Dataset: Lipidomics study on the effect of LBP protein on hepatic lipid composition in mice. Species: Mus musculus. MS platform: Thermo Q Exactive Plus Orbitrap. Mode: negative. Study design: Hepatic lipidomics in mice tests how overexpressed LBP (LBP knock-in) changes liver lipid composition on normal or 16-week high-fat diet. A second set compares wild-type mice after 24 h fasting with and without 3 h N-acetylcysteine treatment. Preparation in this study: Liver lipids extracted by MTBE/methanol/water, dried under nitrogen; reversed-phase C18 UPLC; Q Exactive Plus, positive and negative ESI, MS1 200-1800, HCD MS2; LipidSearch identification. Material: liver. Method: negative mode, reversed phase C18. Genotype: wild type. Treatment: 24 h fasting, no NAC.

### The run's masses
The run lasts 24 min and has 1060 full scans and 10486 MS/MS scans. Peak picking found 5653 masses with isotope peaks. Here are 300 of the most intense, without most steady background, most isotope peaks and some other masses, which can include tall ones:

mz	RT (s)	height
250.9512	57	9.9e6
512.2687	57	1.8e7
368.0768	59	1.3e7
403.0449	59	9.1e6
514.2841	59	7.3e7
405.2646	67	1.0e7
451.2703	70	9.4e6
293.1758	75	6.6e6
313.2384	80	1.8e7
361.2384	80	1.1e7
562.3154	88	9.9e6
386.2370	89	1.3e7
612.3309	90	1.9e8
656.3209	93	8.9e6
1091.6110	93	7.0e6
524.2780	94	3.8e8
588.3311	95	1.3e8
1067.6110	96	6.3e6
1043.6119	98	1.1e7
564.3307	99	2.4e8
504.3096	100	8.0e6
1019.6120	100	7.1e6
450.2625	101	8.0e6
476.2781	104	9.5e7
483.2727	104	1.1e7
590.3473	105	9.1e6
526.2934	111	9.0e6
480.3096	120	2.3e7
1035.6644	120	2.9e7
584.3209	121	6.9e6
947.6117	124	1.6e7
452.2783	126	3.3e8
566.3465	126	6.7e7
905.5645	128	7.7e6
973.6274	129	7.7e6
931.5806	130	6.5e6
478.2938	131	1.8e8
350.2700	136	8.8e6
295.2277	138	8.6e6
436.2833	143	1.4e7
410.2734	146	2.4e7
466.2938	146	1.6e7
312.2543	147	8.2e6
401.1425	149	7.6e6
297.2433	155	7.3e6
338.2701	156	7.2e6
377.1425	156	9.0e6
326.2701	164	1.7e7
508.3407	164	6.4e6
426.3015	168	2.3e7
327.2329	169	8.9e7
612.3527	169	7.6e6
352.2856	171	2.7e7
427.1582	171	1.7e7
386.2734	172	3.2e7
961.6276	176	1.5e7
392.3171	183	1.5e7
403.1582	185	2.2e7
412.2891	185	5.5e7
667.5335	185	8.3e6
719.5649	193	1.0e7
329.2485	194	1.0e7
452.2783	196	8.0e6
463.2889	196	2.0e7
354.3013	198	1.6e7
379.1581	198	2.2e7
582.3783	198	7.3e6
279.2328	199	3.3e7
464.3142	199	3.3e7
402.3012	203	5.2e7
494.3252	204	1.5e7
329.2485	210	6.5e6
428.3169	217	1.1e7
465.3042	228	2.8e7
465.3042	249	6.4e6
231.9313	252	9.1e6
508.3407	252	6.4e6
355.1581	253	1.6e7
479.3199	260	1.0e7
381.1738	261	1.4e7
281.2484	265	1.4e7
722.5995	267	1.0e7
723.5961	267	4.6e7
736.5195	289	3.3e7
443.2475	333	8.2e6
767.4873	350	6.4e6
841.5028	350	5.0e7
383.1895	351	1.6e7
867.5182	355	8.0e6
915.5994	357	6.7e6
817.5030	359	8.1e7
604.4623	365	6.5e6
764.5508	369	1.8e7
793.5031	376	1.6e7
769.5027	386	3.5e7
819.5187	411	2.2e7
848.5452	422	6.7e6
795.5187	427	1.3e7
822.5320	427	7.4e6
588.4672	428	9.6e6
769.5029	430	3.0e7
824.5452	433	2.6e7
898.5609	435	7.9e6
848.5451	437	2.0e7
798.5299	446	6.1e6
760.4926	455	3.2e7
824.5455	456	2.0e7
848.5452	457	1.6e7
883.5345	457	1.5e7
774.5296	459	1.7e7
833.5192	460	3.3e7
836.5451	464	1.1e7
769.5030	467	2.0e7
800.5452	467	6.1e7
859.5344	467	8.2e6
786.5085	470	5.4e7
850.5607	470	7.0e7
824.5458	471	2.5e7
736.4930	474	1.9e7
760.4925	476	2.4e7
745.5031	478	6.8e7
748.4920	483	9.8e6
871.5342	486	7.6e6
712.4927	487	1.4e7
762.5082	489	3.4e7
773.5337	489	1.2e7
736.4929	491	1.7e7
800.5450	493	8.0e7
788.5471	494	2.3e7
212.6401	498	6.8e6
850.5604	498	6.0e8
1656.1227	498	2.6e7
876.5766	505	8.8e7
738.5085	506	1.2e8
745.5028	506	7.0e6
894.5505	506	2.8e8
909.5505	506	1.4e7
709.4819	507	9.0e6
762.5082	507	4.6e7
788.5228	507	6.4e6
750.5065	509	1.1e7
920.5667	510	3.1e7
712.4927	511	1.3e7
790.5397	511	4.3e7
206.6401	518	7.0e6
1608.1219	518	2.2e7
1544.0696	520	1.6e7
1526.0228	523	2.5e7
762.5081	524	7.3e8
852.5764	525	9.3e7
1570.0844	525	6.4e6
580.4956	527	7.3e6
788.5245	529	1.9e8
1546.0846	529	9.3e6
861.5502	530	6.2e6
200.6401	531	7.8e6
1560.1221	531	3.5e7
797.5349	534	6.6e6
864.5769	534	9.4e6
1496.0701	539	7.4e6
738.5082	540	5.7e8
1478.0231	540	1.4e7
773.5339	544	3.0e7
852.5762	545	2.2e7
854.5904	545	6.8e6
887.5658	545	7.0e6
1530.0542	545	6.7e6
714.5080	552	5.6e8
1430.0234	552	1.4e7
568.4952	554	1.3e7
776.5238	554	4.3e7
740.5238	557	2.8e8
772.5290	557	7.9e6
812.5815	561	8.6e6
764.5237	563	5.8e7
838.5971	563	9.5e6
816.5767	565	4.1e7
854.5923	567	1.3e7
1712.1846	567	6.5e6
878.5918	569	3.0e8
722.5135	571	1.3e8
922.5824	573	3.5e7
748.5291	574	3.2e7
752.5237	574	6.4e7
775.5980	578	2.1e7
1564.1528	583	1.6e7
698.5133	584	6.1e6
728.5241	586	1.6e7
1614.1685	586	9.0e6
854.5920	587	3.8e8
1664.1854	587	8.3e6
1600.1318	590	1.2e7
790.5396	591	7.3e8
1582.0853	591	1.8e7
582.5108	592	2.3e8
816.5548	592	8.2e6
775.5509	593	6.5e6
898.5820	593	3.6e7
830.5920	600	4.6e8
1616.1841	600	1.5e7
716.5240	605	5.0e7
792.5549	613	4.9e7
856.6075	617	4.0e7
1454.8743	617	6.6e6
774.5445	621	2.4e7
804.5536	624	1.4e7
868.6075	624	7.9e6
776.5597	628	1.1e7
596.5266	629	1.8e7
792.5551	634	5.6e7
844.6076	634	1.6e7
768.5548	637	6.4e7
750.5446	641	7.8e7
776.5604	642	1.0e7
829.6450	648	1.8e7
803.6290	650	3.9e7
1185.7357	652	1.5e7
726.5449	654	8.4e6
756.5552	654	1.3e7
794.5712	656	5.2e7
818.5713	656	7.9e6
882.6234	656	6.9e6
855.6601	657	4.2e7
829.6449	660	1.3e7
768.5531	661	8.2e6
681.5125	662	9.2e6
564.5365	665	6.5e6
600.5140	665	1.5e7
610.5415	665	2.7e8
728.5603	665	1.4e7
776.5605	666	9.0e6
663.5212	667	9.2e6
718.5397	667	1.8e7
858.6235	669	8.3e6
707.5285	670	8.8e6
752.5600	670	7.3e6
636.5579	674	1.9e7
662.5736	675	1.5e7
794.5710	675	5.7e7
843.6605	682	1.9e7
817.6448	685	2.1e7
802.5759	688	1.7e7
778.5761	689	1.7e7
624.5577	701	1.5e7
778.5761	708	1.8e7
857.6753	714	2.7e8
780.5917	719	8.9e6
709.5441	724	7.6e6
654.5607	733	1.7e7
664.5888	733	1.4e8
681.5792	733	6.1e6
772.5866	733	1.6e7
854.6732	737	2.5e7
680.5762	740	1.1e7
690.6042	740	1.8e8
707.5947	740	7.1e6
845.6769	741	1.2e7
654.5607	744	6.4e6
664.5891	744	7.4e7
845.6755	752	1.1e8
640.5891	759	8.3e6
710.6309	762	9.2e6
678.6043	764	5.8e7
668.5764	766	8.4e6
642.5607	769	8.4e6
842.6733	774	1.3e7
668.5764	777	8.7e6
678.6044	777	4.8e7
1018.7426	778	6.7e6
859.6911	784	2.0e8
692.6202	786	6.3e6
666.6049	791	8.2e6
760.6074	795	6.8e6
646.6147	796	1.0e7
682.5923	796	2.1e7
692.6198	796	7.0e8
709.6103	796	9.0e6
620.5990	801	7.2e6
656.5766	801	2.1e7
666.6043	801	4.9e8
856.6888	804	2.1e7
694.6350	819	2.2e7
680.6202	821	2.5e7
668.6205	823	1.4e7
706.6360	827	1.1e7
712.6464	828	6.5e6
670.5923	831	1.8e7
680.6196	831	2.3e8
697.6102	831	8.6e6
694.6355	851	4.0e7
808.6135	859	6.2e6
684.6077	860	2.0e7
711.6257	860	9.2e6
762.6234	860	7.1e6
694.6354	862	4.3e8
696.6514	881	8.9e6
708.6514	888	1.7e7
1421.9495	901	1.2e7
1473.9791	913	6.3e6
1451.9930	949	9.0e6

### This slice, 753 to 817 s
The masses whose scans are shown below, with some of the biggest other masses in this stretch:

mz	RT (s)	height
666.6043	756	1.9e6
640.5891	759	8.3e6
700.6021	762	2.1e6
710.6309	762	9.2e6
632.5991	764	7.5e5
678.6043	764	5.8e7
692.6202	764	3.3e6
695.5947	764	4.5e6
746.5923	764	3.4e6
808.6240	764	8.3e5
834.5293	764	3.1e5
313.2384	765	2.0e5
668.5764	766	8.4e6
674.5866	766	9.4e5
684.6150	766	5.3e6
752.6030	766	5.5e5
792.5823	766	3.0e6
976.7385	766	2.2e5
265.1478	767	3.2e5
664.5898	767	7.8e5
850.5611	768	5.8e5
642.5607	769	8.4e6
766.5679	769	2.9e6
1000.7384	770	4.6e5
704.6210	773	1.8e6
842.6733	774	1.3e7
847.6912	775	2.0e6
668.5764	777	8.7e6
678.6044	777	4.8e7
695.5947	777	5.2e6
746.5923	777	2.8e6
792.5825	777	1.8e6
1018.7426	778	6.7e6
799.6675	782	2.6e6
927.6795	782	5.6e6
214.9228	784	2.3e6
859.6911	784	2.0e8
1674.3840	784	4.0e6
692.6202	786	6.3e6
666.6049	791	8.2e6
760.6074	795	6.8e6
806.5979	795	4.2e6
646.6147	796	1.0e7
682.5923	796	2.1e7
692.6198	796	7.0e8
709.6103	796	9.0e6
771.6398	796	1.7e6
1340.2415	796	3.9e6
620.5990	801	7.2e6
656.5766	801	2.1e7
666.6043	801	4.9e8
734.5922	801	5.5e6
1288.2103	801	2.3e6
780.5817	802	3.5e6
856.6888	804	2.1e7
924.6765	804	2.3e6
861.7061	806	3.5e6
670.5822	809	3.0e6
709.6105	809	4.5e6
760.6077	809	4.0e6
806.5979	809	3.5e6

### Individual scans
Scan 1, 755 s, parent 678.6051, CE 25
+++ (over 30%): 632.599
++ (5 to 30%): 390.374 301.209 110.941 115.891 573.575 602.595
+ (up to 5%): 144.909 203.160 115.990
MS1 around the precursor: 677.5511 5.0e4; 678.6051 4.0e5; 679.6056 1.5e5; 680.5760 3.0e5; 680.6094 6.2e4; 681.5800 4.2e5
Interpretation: Composition C42H80NO5-; not identified further. Likely class: Sphingolipids. This scan alone may not settle the call.
Peak assignments:
390.374 C26H48NO-
632.599 C41H78NO3- (loss of CH2O2)

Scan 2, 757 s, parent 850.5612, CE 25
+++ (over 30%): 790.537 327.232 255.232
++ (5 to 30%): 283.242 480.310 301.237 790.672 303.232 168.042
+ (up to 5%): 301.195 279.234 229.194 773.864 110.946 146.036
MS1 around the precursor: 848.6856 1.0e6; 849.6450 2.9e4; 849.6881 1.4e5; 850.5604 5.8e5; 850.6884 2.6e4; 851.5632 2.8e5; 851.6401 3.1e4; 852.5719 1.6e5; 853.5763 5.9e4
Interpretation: PC 16:0_22:6, C46H80NO8P, [M+HCOO]-; phosphatidylcholine by its class-specific fragments.
Peak assignments:
168.042 C4H11NO4P-
255.232 C16H31O2-
279.234 C18H31O2-
283.242 C21H31-
301.195 C23H25-
301.237 C17H33O4-
303.232 C20H31O2-
327.232 C22H31O2-
790.537 C45H77NO8P- (loss of C2H4O2)

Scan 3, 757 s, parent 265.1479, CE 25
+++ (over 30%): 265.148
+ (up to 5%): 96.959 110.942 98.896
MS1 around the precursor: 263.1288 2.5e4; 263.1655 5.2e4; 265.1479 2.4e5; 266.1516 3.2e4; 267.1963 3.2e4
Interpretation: Ion formula probably C12H25O4S-.

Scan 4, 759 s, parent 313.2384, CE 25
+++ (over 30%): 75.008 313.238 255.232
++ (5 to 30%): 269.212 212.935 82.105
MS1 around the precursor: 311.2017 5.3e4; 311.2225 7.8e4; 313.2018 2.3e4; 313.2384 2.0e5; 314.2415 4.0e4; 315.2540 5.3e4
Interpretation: Likely formula C18H34O4 ([M-H]-, ion C18H33O4-).

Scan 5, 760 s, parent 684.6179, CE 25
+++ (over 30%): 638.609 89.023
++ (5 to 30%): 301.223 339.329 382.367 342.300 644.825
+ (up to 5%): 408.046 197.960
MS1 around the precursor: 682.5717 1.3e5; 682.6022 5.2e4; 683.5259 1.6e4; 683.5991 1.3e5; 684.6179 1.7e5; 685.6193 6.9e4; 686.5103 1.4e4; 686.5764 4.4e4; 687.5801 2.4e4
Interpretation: Ion formula probably C41H82NO6-. This scan alone may not settle the call.
Peak assignments:
342.300 C20H40NO3-
638.609 C40H80NO4- (loss of CH2O2)

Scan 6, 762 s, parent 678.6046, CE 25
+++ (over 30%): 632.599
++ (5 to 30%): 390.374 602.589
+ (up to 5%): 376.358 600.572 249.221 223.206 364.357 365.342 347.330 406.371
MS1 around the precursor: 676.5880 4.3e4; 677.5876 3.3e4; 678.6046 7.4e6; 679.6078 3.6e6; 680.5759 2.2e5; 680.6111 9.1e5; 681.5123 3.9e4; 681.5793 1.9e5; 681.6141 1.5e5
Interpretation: Composition C42H80NO5-; not identified further. Likely class: Sphingolipids.
Peak assignments:
376.358 C25H46NO-
390.374 C26H48NO-
602.589 C40H76NO2- (loss of C2H4O3)
632.599 C41H78NO3- (loss of CH2O2)

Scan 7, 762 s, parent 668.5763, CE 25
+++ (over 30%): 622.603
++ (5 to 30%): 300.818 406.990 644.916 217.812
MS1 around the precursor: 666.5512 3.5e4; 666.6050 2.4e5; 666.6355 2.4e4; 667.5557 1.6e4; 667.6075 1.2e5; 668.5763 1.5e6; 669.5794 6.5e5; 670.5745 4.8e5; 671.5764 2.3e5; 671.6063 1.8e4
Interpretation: Elutes with scan 1, and the two masses fit one molecule, C41H79NO3, as [M+HCOO]- there and [M+Cl]- here. Without that clue: Likely inorganic or metal-containing ion.

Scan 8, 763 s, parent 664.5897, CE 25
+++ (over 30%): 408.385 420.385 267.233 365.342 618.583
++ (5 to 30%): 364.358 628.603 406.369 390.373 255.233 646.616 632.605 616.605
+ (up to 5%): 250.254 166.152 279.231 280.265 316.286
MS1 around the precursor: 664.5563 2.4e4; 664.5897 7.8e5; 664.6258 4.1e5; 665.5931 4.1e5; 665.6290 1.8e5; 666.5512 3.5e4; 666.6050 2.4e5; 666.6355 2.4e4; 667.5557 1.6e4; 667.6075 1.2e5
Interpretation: Ion formula probably C41H78NO5-.
Peak assignments:
255.233 C16H31O2-
267.233 C17H31O2-
364.358 C24H46NO-
365.342 C24H45O2-
390.373 C26H48NO-
406.369 C26H48NO2-
408.385 C26H50NO2-
420.385 C27H50NO2-
618.583 C40H76NO3- (loss of CH2O2)

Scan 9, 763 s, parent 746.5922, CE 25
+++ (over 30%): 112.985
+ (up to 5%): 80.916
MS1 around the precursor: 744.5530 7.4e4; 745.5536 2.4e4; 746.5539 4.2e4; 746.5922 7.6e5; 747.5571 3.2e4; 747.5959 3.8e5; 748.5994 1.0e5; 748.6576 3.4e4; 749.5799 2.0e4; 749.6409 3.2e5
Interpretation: Comes out with scan 1, and the two masses fit one molecule, C41H79NO3, as [M+HCOO]- there and [M+HCOO+HCOONa]- here. That would make the ion C43H81NNaO7-.
Peak assignments:
112.985 C2H2NaO4-

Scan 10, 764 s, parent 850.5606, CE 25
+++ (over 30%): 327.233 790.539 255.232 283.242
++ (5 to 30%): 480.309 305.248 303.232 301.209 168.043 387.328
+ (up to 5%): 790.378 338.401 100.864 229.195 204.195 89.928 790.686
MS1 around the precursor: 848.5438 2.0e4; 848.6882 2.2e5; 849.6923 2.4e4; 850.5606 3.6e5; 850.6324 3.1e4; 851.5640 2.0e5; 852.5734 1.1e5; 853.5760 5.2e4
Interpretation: [M+HCOO]- of PC 16:0_22:6, C46H80NO8P (rule-based lipid annotation).
Peak assignments:
168.043 C4H11NO4P-
255.232 C16H31O2-
303.232 C20H31O2-
305.248 C20H33O2-
327.233 C22H31O2-
480.309 C23H47NO7P-
790.539 C45H77NO8P- (loss of C2H4O2)

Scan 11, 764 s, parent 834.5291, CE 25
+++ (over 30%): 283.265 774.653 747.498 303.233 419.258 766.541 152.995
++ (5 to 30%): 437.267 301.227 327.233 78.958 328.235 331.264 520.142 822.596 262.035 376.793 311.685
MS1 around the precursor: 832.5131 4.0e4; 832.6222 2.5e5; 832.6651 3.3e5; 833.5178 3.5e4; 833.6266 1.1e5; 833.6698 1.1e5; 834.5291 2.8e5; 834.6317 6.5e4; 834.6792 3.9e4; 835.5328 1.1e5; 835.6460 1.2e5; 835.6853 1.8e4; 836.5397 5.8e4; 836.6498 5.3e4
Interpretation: phosphatidylserine; PS 18:0_22:6; C46H78NO10P; [M-H]-.
Peak assignments:
152.995 C3H6O5P-
262.035 C12H8NO6-
283.265 C18H35O2-
303.233 C20H31O2-
327.233 C22H31O2-
331.264 C22H35O2-
437.267 C21H42O7P-
747.498 C43H72O8P- (loss of C3H5NO2)

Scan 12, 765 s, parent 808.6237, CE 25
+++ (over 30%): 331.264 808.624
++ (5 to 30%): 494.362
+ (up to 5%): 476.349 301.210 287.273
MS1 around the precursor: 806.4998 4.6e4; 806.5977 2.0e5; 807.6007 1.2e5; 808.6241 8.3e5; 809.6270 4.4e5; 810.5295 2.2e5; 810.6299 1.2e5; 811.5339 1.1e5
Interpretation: A weak lead: PE O-42:4, C47H88NO7P, [M-H]-.
Peak assignments:
331.264 C22H35O2-
494.362 C25H53NO6P-
808.624 C47H87NO7P- precursor

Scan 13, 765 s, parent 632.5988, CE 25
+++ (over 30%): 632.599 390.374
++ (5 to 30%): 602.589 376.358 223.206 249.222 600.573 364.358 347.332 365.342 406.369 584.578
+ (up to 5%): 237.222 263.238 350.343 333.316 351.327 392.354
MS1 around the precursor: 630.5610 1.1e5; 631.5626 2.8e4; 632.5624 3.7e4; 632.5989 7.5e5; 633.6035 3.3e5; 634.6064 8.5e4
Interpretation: Appears at about the same time as scan 1, and together they fit one molecule, C41H79NO3, as [M+HCOO]- there and [M-H]- here. The ion is then C41H78NO3-.
Peak assignments:
223.206 C15H27O-
237.222 C16H29O-
249.222 C17H29O-
263.238 C18H31O-
333.316 C23H41O-
347.332 C24H43O-
350.343 C23H44NO-
351.327 C23H43O2-
364.358 C24H46NO-
365.342 C24H45O2-
376.358 C25H46NO-
390.374 C26H48NO-
392.354 C25H46NO2-
406.369 C26H48NO2-
584.578 C40H74NO- (loss of CH4O2)
600.573 C40H74NO2- (loss of CH4O)
602.589 C40H76NO2- (loss of CH2O)
632.599 C41H78NO3- precursor

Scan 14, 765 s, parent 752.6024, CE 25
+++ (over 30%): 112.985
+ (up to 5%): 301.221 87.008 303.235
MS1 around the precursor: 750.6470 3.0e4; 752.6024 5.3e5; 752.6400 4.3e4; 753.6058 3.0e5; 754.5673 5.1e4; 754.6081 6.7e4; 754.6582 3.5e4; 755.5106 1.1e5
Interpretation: Elutes with scan 5, and the two masses fit one molecule, C40H81NO4, as [M+HCOO]- there and [M+HCOO+HCOONa]- here. That would make the ion C42H83NNaO8-.
Peak assignments:
112.985 C2H2NaO4-

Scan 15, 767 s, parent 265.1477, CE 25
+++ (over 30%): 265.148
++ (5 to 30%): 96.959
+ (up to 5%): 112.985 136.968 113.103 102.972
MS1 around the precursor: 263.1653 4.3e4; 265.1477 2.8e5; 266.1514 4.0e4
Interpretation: Tentatively Dodecyl sulfate, CCCCCCCCCCCCOS(=O)(=O)O or a related isomer (C12H26O4S, [M-H]-). This scan alone may not settle the call.
Peak assignments:
96.959 HO4S- (loss of C12H24)
265.148 C12H25O4S- precursor

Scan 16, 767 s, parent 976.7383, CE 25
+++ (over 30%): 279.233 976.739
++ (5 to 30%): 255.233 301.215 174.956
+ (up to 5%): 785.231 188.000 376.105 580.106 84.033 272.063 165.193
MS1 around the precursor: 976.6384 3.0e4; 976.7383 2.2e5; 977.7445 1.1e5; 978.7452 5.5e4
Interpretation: Likely formula C57H104NO9P ([M-H]-, ion C57H103NO9P-).
Peak assignments:
255.233 C16H31O2-
279.233 C18H31O2-
976.739 C57H103NO9P- precursor
Structure candidates for C57H104NO9P [M-H]-, most likely first:
CCCCCC=CCC=CCCCCCCCC(=O)NCCOP(=O)(O)OCC(COC(=O)CCCCCCCCCCCCCCC)OC(=O)CCCCCCCC=CCC=CCCCCC, p=0.17
CCCCCC=CCC=CCCCCCCCC(=O)NCCOP(=O)(O)OCC(COC(=O)CCCCCCCC=CCC=CCCCCC)OC(=O)CCCCCCCCCCCCCCC, p=0.06
CCCCCC=CCC=CCCCCCCCC(=O)OCC(COP(=O)(O)OCCNC(=O)CCCCCCCCCCCCCCC)OC(=O)CCCCCCCC=CCC=CCCCCC, p=0.04
CCCC=CCC=CCCCCCCCC(=O)OC(COC(=O)CCCCCCCC=CCC=CCCCCC)COP(=O)(O)OCCNC(=O)CCCCCCCCCCCCCCCCC, p=0.03
CCCCCC=CCC=CCCCCCCCC(=O)NCCOP(=O)(O)OCC(COC(=O)CCCCCCCCCCCCCCC)OC(=O)CCCCCCCC=CC=CCCCCCC, p=0.03
not listed, p=0.67

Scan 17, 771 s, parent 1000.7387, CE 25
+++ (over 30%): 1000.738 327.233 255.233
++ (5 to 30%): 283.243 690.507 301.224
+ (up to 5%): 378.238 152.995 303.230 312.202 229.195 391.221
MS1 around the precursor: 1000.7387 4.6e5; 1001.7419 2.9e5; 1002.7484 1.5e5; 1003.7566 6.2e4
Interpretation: Tentatively CCC=CCC=CCC=CCC=CCC=CCC=CCCC(=O)OC(COC(=O)CCCCCCCCCCCCCCC)COP(=O)(O)OCCNC(=O)CCCCCCCCCCCCCCC or a related isomer (C59H104NO9P, [M-H]-). Likely class: Glycerophospholipids.
Peak assignments:
255.233 C16H31O2-
283.243 C21H31-
327.233 C22H31O2-
690.507 C37H73NO8P-
1000.738 C59H103NO9P- precursor

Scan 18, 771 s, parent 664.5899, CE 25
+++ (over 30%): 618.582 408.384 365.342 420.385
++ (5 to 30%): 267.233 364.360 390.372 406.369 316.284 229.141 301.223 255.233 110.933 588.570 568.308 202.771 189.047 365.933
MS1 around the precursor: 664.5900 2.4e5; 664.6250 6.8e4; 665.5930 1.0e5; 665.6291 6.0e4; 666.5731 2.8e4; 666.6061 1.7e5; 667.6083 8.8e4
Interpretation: Ion formula probably C41H78NO5-.
Peak assignments:
255.233 C16H31O2-
267.233 C17H31O2-
365.342 C24H45O2-
406.369 C26H48NO2-
408.384 C26H50NO2-
420.385 C27H50NO2-
618.582 C40H76NO3- (loss of CH2O2)

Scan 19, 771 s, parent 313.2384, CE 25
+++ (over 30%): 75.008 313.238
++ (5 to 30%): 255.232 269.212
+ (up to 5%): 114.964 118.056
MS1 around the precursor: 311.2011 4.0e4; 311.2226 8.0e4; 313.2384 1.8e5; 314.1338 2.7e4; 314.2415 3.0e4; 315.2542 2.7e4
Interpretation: Likely formula C18H34O4 ([M-H]-, ion C18H33O4-).

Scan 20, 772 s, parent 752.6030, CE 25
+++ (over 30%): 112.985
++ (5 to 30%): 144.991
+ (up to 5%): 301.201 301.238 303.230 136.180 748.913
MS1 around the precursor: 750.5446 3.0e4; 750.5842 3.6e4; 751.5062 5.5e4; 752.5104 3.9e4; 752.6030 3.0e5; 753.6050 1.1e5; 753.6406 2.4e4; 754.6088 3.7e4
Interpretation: This mass peaks at the same time as that of scan 5, and together they fit one molecule, C40H81NO4, as [M+HCOO]- there and [M+HCOO+HCOONa]- here. So this ion is probably C42H83NNaO8-.
Peak assignments:
112.985 C2H2NaO4-
301.201 C16H29O5-
301.238 C17H33O4-

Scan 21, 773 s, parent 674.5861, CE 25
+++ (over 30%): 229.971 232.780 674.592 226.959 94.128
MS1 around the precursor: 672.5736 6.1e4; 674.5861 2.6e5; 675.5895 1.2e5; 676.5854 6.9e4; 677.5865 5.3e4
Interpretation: This mass peaks at the same time as that of scan 5, and together they fit one molecule, C40H81NO4, as [M+HCOO]- there and [M+Cl]- here. Without that clue: Likely inorganic or metal-containing ion.

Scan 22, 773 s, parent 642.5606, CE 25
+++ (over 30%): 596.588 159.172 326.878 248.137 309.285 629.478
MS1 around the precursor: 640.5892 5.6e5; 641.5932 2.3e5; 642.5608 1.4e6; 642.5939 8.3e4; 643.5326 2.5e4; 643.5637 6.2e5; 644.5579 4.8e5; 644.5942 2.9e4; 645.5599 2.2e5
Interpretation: Ion formula probably C39H77ClNO3-. This ion alone may not settle the call. Some main peaks are unassigned, so the spectrum may be mixed.

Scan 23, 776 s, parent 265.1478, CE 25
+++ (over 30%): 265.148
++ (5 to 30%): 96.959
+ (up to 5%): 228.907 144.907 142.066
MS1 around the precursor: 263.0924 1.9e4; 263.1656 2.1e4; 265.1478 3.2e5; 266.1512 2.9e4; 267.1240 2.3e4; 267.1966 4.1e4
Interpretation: Ion formula probably C12H25O4S-.

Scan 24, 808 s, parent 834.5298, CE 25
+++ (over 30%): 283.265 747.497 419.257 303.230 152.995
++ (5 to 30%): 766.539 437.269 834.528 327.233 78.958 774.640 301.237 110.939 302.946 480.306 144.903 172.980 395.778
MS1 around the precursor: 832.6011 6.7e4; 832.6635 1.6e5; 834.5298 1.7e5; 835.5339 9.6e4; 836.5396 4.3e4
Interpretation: PS 18:0_22:6, C46H78NO10P, [M-H]-; phosphatidylserine by its class-specific fragments.
Peak assignments:
152.995 C3H6O5P-
283.265 C18H35O2-
301.237 C17H33O4-
327.233 C22H31O2-
419.257 C21H40O6P-
437.269 C28H37O4-
747.497 C43H72O8P- (loss of C3H5NO2)
834.528 C46H77NO10P- precursor

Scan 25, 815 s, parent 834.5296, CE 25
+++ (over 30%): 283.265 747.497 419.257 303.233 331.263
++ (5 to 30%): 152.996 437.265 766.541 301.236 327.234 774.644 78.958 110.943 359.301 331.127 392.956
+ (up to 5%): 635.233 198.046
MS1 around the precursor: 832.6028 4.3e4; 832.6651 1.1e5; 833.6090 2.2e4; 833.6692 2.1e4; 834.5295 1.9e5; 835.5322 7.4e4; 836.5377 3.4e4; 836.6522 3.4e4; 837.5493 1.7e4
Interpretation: The fragments point to phosphatidylserine: PS 18:0_22:6, C46H78NO10P, [M-H]-.
Peak assignments:
152.996 C3H6O5P-
283.265 C18H35O2-
303.233 C20H31O2-
331.263 C22H35O2-
419.257 C21H40O6P-
747.497 C43H72O8P- (loss of C3H5NO2)

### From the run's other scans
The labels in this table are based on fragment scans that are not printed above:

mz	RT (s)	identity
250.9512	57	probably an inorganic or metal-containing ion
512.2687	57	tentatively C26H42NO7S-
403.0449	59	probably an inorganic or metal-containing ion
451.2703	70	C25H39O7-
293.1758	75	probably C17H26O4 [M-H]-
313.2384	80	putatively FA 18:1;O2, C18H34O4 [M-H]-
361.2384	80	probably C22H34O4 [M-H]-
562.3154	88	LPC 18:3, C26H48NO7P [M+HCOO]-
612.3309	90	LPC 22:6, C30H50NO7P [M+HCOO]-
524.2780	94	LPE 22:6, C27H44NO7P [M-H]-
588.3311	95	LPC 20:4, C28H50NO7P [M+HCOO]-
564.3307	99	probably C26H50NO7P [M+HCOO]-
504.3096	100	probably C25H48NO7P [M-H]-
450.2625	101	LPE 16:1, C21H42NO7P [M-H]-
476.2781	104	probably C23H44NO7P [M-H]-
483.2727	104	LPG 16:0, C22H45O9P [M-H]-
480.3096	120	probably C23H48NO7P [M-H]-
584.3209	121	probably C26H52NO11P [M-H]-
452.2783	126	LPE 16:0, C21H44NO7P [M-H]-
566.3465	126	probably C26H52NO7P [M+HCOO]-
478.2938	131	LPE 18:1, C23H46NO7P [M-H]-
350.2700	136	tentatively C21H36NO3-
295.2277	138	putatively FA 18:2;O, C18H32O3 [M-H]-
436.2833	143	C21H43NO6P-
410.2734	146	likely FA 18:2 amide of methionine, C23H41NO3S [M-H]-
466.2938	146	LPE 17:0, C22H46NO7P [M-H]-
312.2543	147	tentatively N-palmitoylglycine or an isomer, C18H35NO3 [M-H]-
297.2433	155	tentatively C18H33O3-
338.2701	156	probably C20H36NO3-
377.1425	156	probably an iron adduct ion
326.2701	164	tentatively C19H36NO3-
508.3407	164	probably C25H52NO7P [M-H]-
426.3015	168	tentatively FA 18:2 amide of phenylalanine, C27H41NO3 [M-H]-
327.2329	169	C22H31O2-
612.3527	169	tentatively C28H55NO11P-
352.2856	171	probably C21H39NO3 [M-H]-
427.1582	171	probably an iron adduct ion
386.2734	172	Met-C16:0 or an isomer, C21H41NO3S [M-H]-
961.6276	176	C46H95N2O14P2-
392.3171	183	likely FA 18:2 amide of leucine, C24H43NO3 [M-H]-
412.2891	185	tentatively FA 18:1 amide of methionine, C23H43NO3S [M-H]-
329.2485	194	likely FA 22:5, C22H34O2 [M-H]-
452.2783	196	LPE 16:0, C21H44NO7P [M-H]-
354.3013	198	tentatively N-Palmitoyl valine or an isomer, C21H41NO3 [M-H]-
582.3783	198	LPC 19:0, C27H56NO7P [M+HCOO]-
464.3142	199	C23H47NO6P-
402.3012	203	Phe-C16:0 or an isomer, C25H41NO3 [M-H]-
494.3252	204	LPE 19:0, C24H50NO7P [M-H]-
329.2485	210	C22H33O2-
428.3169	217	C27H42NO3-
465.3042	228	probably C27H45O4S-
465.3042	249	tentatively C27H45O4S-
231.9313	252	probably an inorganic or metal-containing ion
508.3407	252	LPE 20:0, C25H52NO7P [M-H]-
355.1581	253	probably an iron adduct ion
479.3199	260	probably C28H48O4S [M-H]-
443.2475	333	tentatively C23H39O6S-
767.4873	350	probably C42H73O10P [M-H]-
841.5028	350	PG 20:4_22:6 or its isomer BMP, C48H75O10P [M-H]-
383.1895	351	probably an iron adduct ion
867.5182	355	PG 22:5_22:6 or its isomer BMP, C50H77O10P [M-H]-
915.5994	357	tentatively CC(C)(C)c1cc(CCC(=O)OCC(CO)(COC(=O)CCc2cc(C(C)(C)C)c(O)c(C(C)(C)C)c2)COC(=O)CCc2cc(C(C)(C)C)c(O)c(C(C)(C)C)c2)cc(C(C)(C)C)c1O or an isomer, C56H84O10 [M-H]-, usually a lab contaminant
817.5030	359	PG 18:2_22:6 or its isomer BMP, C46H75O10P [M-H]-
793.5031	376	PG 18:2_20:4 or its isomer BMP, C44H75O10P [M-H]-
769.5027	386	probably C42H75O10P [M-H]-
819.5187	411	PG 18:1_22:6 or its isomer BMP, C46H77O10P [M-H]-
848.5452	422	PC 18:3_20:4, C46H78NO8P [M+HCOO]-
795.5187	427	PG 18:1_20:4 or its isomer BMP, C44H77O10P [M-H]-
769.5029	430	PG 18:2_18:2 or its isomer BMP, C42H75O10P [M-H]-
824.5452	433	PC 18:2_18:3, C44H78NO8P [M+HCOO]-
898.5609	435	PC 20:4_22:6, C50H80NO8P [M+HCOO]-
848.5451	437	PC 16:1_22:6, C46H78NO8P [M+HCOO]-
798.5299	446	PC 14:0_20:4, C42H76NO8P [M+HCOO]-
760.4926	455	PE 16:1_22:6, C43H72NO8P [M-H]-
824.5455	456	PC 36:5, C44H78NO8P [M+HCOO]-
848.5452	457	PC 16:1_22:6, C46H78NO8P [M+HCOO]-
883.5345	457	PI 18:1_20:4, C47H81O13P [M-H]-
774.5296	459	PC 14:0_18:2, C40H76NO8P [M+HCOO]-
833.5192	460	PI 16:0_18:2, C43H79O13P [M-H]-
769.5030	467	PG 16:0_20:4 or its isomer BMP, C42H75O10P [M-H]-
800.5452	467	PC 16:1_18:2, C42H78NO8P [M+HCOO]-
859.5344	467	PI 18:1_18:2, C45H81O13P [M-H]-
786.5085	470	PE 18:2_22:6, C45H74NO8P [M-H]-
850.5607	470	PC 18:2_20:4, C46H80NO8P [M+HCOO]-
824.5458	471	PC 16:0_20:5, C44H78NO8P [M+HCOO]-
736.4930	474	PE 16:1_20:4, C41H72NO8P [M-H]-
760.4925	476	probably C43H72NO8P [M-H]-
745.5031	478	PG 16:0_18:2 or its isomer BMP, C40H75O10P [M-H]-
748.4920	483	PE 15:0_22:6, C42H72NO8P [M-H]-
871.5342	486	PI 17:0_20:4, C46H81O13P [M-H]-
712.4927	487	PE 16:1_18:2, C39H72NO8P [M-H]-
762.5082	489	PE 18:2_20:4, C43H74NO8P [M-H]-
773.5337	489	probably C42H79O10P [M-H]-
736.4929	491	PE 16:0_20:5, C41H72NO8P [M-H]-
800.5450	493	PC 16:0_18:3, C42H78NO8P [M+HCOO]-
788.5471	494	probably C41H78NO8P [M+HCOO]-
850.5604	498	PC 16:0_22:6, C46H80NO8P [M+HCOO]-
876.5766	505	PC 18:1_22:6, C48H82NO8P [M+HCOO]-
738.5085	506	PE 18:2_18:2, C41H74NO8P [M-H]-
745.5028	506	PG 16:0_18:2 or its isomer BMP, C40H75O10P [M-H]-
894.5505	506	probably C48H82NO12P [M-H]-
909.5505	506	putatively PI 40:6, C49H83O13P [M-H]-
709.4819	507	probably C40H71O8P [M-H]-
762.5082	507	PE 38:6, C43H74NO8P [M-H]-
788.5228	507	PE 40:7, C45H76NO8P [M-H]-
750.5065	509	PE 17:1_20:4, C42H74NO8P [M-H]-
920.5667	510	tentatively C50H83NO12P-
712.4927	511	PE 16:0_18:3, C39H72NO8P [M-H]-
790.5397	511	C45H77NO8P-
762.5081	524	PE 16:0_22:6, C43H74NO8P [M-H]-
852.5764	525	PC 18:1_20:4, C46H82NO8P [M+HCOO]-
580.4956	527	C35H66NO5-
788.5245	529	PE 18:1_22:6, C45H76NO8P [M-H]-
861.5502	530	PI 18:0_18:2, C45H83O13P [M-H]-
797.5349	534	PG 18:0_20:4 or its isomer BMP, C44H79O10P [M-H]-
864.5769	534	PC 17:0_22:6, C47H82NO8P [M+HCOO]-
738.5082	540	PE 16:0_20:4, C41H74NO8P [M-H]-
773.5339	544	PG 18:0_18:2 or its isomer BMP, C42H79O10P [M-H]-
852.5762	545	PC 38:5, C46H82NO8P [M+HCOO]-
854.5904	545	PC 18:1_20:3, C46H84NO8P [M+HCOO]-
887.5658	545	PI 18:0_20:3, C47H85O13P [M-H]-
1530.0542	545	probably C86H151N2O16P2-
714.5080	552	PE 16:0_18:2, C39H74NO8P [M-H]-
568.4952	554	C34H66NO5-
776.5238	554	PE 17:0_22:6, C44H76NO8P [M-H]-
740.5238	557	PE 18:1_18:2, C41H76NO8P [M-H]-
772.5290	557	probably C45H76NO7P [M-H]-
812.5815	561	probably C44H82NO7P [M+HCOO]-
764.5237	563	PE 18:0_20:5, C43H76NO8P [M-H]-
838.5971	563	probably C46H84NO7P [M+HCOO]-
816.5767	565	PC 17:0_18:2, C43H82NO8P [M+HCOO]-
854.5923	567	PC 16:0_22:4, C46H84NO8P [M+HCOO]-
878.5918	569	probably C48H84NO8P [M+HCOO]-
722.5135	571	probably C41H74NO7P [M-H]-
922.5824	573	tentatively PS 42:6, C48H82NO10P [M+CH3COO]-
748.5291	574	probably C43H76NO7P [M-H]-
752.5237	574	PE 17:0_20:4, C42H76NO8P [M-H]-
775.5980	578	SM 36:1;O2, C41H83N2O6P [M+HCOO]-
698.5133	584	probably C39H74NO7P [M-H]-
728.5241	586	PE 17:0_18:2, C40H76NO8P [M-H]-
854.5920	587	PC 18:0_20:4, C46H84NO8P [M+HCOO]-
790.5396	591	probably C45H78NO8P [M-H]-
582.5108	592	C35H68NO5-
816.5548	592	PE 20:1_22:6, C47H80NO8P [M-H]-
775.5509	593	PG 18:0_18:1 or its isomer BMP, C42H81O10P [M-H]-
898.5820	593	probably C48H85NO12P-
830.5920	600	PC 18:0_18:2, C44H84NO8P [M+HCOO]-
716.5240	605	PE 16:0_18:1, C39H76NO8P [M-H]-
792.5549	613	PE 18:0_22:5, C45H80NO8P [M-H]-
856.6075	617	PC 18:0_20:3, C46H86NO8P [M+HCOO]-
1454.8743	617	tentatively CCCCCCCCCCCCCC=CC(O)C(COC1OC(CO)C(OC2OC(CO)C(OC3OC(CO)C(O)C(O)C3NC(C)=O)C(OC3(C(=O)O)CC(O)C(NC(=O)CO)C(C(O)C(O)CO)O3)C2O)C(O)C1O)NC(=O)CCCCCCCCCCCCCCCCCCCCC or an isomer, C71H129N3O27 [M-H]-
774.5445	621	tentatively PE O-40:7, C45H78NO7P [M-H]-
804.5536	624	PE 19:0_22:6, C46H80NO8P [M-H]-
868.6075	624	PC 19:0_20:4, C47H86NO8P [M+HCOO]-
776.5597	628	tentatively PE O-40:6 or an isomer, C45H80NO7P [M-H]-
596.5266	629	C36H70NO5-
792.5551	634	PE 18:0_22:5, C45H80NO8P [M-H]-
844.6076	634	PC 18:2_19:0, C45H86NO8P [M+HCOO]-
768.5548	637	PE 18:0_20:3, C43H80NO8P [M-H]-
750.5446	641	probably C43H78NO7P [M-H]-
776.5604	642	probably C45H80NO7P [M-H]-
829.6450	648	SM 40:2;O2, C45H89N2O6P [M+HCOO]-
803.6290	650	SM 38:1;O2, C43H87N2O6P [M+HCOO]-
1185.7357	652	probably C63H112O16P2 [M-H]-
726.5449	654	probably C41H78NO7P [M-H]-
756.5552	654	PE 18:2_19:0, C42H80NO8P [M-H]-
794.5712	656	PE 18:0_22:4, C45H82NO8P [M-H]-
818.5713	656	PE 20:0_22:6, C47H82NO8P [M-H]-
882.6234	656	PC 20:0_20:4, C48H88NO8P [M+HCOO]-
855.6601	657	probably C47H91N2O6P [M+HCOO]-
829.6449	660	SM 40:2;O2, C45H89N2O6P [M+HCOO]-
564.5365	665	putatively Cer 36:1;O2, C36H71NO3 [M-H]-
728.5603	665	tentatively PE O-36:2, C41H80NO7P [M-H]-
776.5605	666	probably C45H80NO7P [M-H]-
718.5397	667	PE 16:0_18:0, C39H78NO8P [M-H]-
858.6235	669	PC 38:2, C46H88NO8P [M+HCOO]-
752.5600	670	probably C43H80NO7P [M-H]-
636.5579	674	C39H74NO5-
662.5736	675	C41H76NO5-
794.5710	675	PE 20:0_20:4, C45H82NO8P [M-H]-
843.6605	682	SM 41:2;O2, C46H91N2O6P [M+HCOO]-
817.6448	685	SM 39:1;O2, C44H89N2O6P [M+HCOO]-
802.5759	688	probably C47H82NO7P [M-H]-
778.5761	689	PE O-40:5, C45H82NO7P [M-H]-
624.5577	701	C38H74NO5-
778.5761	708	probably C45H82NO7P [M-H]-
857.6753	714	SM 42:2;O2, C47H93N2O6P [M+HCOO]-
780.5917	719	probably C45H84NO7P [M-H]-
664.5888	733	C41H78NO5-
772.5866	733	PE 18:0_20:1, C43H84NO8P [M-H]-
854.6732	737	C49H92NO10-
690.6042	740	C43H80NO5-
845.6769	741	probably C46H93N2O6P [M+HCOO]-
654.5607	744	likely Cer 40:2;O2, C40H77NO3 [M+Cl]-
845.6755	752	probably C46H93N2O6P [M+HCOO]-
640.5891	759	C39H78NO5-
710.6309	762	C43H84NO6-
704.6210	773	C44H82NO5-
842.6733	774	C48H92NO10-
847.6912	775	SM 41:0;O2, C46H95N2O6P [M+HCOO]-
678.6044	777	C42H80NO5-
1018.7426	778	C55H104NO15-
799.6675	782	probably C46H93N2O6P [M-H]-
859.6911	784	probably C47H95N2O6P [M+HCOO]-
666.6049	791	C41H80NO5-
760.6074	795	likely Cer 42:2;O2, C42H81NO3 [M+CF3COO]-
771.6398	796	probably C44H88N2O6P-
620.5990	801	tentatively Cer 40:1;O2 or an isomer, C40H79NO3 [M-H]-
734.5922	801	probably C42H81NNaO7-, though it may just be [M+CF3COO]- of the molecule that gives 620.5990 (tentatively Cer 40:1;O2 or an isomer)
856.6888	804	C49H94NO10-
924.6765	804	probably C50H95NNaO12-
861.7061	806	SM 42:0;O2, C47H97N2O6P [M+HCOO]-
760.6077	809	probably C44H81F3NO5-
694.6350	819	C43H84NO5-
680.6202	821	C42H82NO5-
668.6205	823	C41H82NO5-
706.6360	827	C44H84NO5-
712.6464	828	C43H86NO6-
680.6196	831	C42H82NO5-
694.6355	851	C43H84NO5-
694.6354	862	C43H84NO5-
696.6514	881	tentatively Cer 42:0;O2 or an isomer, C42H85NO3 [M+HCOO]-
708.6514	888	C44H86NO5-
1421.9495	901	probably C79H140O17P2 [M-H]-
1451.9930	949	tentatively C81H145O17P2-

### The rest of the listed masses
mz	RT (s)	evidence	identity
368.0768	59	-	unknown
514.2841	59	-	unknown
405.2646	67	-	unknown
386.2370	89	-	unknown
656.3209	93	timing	probably [M+HCOO+HCOONa]- of the molecule that gives 588.3311 (LPC 20:4)
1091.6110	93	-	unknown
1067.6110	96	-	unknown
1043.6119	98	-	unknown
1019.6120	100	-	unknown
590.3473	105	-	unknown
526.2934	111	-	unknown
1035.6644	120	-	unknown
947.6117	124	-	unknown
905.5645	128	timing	probably [2M-H]- of the molecule that gives 452.2783 (LPE 16:0)
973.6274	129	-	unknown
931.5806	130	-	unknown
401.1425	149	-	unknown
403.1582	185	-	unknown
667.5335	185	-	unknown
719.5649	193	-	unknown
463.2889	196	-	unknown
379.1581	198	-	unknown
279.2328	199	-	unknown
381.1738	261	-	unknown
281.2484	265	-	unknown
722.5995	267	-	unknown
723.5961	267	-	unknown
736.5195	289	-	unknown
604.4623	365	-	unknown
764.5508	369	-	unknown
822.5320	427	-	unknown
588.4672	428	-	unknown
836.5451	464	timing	probably [M-H+CH3COONa]- of the molecule that gives 800.5452 (PC 16:1_18:2)
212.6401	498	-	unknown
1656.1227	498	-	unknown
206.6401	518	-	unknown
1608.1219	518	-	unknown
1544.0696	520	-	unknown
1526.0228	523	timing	probably [2M-H]- of the molecule that gives 762.5081 (PE 16:0_22:6)
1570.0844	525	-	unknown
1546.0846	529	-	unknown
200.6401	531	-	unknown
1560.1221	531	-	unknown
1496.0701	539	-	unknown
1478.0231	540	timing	probably [2M-H]- of the molecule that gives 738.5082 (PE 16:0_20:4)
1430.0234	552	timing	probably [2M-H]- of the molecule that gives 714.5080 (PE 16:0_18:2)
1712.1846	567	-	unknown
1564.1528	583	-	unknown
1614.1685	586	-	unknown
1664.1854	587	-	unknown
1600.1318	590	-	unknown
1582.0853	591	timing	probably [2M-H]- of the molecule that gives 790.5396 (C45H78NO8P)
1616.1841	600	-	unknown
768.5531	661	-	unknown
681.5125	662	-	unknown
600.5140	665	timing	probably [M+Cl]- of the molecule that gives 564.5365 (putatively Cer 36:1;O2)
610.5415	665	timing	probably [M+HCOO]- of the molecule that gives 564.5365 (putatively Cer 36:1;O2)
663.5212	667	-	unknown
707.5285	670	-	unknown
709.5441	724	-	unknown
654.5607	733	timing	probably [M+Cl]- of the molecule that gives 664.5888 (C40H77NO3)
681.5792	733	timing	probably [M+NO3]- of the molecule that gives 664.5888 (C40H77NO3)
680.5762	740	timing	probably [M+Cl]- of the molecule that gives 690.6042 (C42H79NO3)
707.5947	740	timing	probably [M+NO3]- of the molecule that gives 690.6042 (C42H79NO3)
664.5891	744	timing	probably [M+HCOO]- of the molecule that gives 654.5607 (likely Cer 40:2;O2)
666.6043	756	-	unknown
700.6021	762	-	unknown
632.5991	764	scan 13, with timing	probably [M-H]- of the molecule that gives 678.6043 (C41H79NO3)
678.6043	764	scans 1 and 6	probably C42H80NO5-, which with 632.5991, 668.5764, 695.5947 and 746.5923 fits [M+HCOO]- of C41H79NO3
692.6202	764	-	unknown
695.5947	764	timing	probably [M+NO3]- of the molecule that gives 678.6043 (C41H79NO3)
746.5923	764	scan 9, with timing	probably [M+HCOO+HCOONa]- of the molecule that gives 678.6043 (C41H79NO3)
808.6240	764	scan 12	tentatively PE O-42:4, C47H88NO7P [M-H]-
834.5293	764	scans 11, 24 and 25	PS 18:0_22:6, C46H78NO10P [M-H]-
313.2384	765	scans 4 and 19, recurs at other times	probably C18H34O4 [M-H]- (perhaps background, or a peak's tail)
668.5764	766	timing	probably [M+Cl]- of the molecule that gives 678.6043 (C41H79NO3)
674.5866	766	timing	probably [M+Cl]- of the molecule that gives 684.6150 (tentatively C40H81NO4)
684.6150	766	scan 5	tentatively C41H82NO6-, which with 674.5866 and 752.6030 fits [M+HCOO]- of C40H81NO4
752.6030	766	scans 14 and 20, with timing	probably [M+HCOO+HCOONa]- of the molecule that gives 684.6150 (tentatively C40H81NO4)
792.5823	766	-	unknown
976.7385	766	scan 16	probably C57H104NO9P [M-H]-
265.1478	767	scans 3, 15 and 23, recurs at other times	tentatively Dodecyl sulfate or an isomer, C12H26O4S [M-H]-, usually a lab contaminant (perhaps background, or a peak's tail)
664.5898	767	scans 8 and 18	tentatively C41H78NO5-
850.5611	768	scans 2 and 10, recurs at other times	PC 16:0_22:6, C46H80NO8P [M+HCOO]- (perhaps background, or a peak's tail)
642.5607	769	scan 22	tentatively C39H77ClNO3- (the spectrum may be mixed)
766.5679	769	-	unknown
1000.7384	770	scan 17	tentatively CCC=CCC=CCC=CCC=CCC=CCC=CCCC(=O)OC(COC(=O)CCCCCCCCCCCCCCC)COP(=O)(O)OCCNC(=O)CCCCCCCCCCCCCCC or an isomer, C59H104NO9P [M-H]-
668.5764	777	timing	probably [M+Cl]- of the molecule that gives 678.6044 (C41H79NO3)
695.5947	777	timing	probably [M+NO3]- of the molecule that gives 678.6044 (C41H79NO3)
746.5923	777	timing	probably [M+HCOO+HCOONa]- of the molecule that gives 678.6044 (C41H79NO3)
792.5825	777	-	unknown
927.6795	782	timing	probably [M+HCOO+HCOONa]- of the molecule that gives 859.6911 (C47H95N2O6P)
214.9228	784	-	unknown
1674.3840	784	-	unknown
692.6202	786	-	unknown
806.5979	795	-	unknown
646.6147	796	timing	probably [M-H]- of the molecule that gives 760.6074 (likely Cer 42:2;O2)
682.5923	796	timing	probably [M+Cl]- of the molecule that gives 760.6074 (likely Cer 42:2;O2)
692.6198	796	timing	probably [M+HCOO]- of the molecule that gives 760.6074 (likely Cer 42:2;O2)
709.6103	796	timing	probably [M+NO3]- of the molecule that gives 760.6074 (likely Cer 42:2;O2)
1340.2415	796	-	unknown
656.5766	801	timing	probably [M+Cl]- of the molecule that gives 620.5990 (tentatively Cer 40:1;O2 or an isomer)
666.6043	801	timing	probably [M+HCOO]- of the molecule that gives 620.5990 (tentatively Cer 40:1;O2 or an isomer)
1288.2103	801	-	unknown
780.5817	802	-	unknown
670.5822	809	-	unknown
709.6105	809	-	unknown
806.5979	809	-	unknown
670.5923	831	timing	probably [M+Cl]- of the molecule that gives 680.6196 (C41H81NO3)
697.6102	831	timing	probably [M+NO3]- of the molecule that gives 680.6196 (C41H81NO3)
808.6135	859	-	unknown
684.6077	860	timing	probably [M+Cl]- of the molecule that gives 694.6354 (C42H83NO3)
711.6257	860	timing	probably [M+NO3]- of the molecule that gives 694.6354 (C42H83NO3)
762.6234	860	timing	probably [M+HCOO+HCOONa]- of the molecule that gives 694.6354 (C42H83NO3)
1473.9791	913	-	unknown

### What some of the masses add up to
- At 95 s, 2 masses probably come from one molecule, LPC 20:4 (C28H50NO7P): 588.3311 [M+HCOO]- and 656.3209 [M+HCOO+HCOONa]-.
- At 126 s, 2 masses probably come from one molecule, LPE 16:0 (C21H44NO7P): 452.2783 [M-H]- and 905.5645 [2M-H]-.
- At 467 s, 2 masses probably come from one molecule, PC 16:1_18:2 (C42H78NO8P): 800.5452 [M+HCOO]- and 836.5451 [M-H+CH3COONa]-.
- At 524 s, 2 masses probably come from one molecule, PE 16:0_22:6 (C43H74NO8P): 762.5081 [M-H]- and 1526.0228 [2M-H]-.
- At 540 s, 2 masses probably come from one molecule, PE 16:0_20:4 (C41H74NO8P): 738.5082 [M-H]- and 1478.0231 [2M-H]-.
- At 552 s, 2 masses probably come from one molecule, PE 16:0_18:2 (C39H74NO8P): 714.5080 [M-H]- and 1430.0234 [2M-H]-.
- At 591 s, 2 masses probably come from one molecule, C45H78NO8P: 790.5396 [M-H]- and 1582.0853 [2M-H]-.
- At 665 s, 3 masses probably come from one molecule, putatively Cer 36:1;O2 (C36H71NO3): 564.5365 [M-H]-, 610.5415 [M+HCOO]- and 600.5140 [M+Cl]-.
- At 733 s, 3 masses probably come from one molecule, C40H77NO3: 664.5888 [M+HCOO]-, 654.5607 [M+Cl]- and 681.5792 [M+NO3]-.
- At 740 s, 3 masses probably come from one molecule, C42H79NO3: 690.6042 [M+HCOO]-, 680.5762 [M+Cl]- and 707.5947 [M+NO3]-.
- At 744 s, 2 masses probably come from one molecule, likely Cer 40:2;O2 (C40H77NO3): 654.5607 [M+Cl]- and 664.5891 [M+HCOO]-.
- At 764 s, 5 masses probably come from one molecule, C41H79NO3: 678.6043 [M+HCOO]-, 632.5991 [M-H]-, 668.5764 [M+Cl]-, 695.5947 [M+NO3]- and 746.5923 [M+HCOO+HCOONa]-.
- At 766 s, 3 masses probably come from one molecule, C40H81NO4: 684.6150 [M+HCOO]-, 674.5866 [M+Cl]- and 752.6030 [M+HCOO+HCOONa]-.
- At 777 s, 4 masses probably come from one molecule, C41H79NO3: 678.6044 [M+HCOO]-, 668.5764 [M+Cl]-, 695.5947 [M+NO3]- and 746.5923 [M+HCOO+HCOONa]-.
- At 784 s, 2 masses probably come from one molecule, C47H95N2O6P: 859.6911 [M+HCOO]- and 927.6795 [M+HCOO+HCOONa]-.
- At 795 s, 5 masses probably come from one molecule, likely Cer 42:2;O2 (C42H81NO3): 760.6074 [M+CF3COO]-, 646.6147 [M-H]-, 692.6198 [M+HCOO]-, 682.5923 [M+Cl]- and 709.6103 [M+NO3]-.
- At 801 s, 3 masses probably come from one molecule, tentatively Cer 40:1;O2 or an isomer (C40H79NO3): 620.5990 [M-H]-, 666.6043 [M+HCOO]- and 656.5766 [M+Cl]-.
- At 831 s, 3 masses probably come from one molecule, C41H81NO3: 680.6196 [M+HCOO]-, 670.5923 [M+Cl]- and 697.6102 [M+NO3]-.
- At 862 s, 4 masses probably come from one molecule, C42H83NO3: 694.6354 [M+HCOO]-, 684.6077 [M+Cl]-, 711.6257 [M+NO3]- and 762.6234 [M+HCOO+HCOONa]-.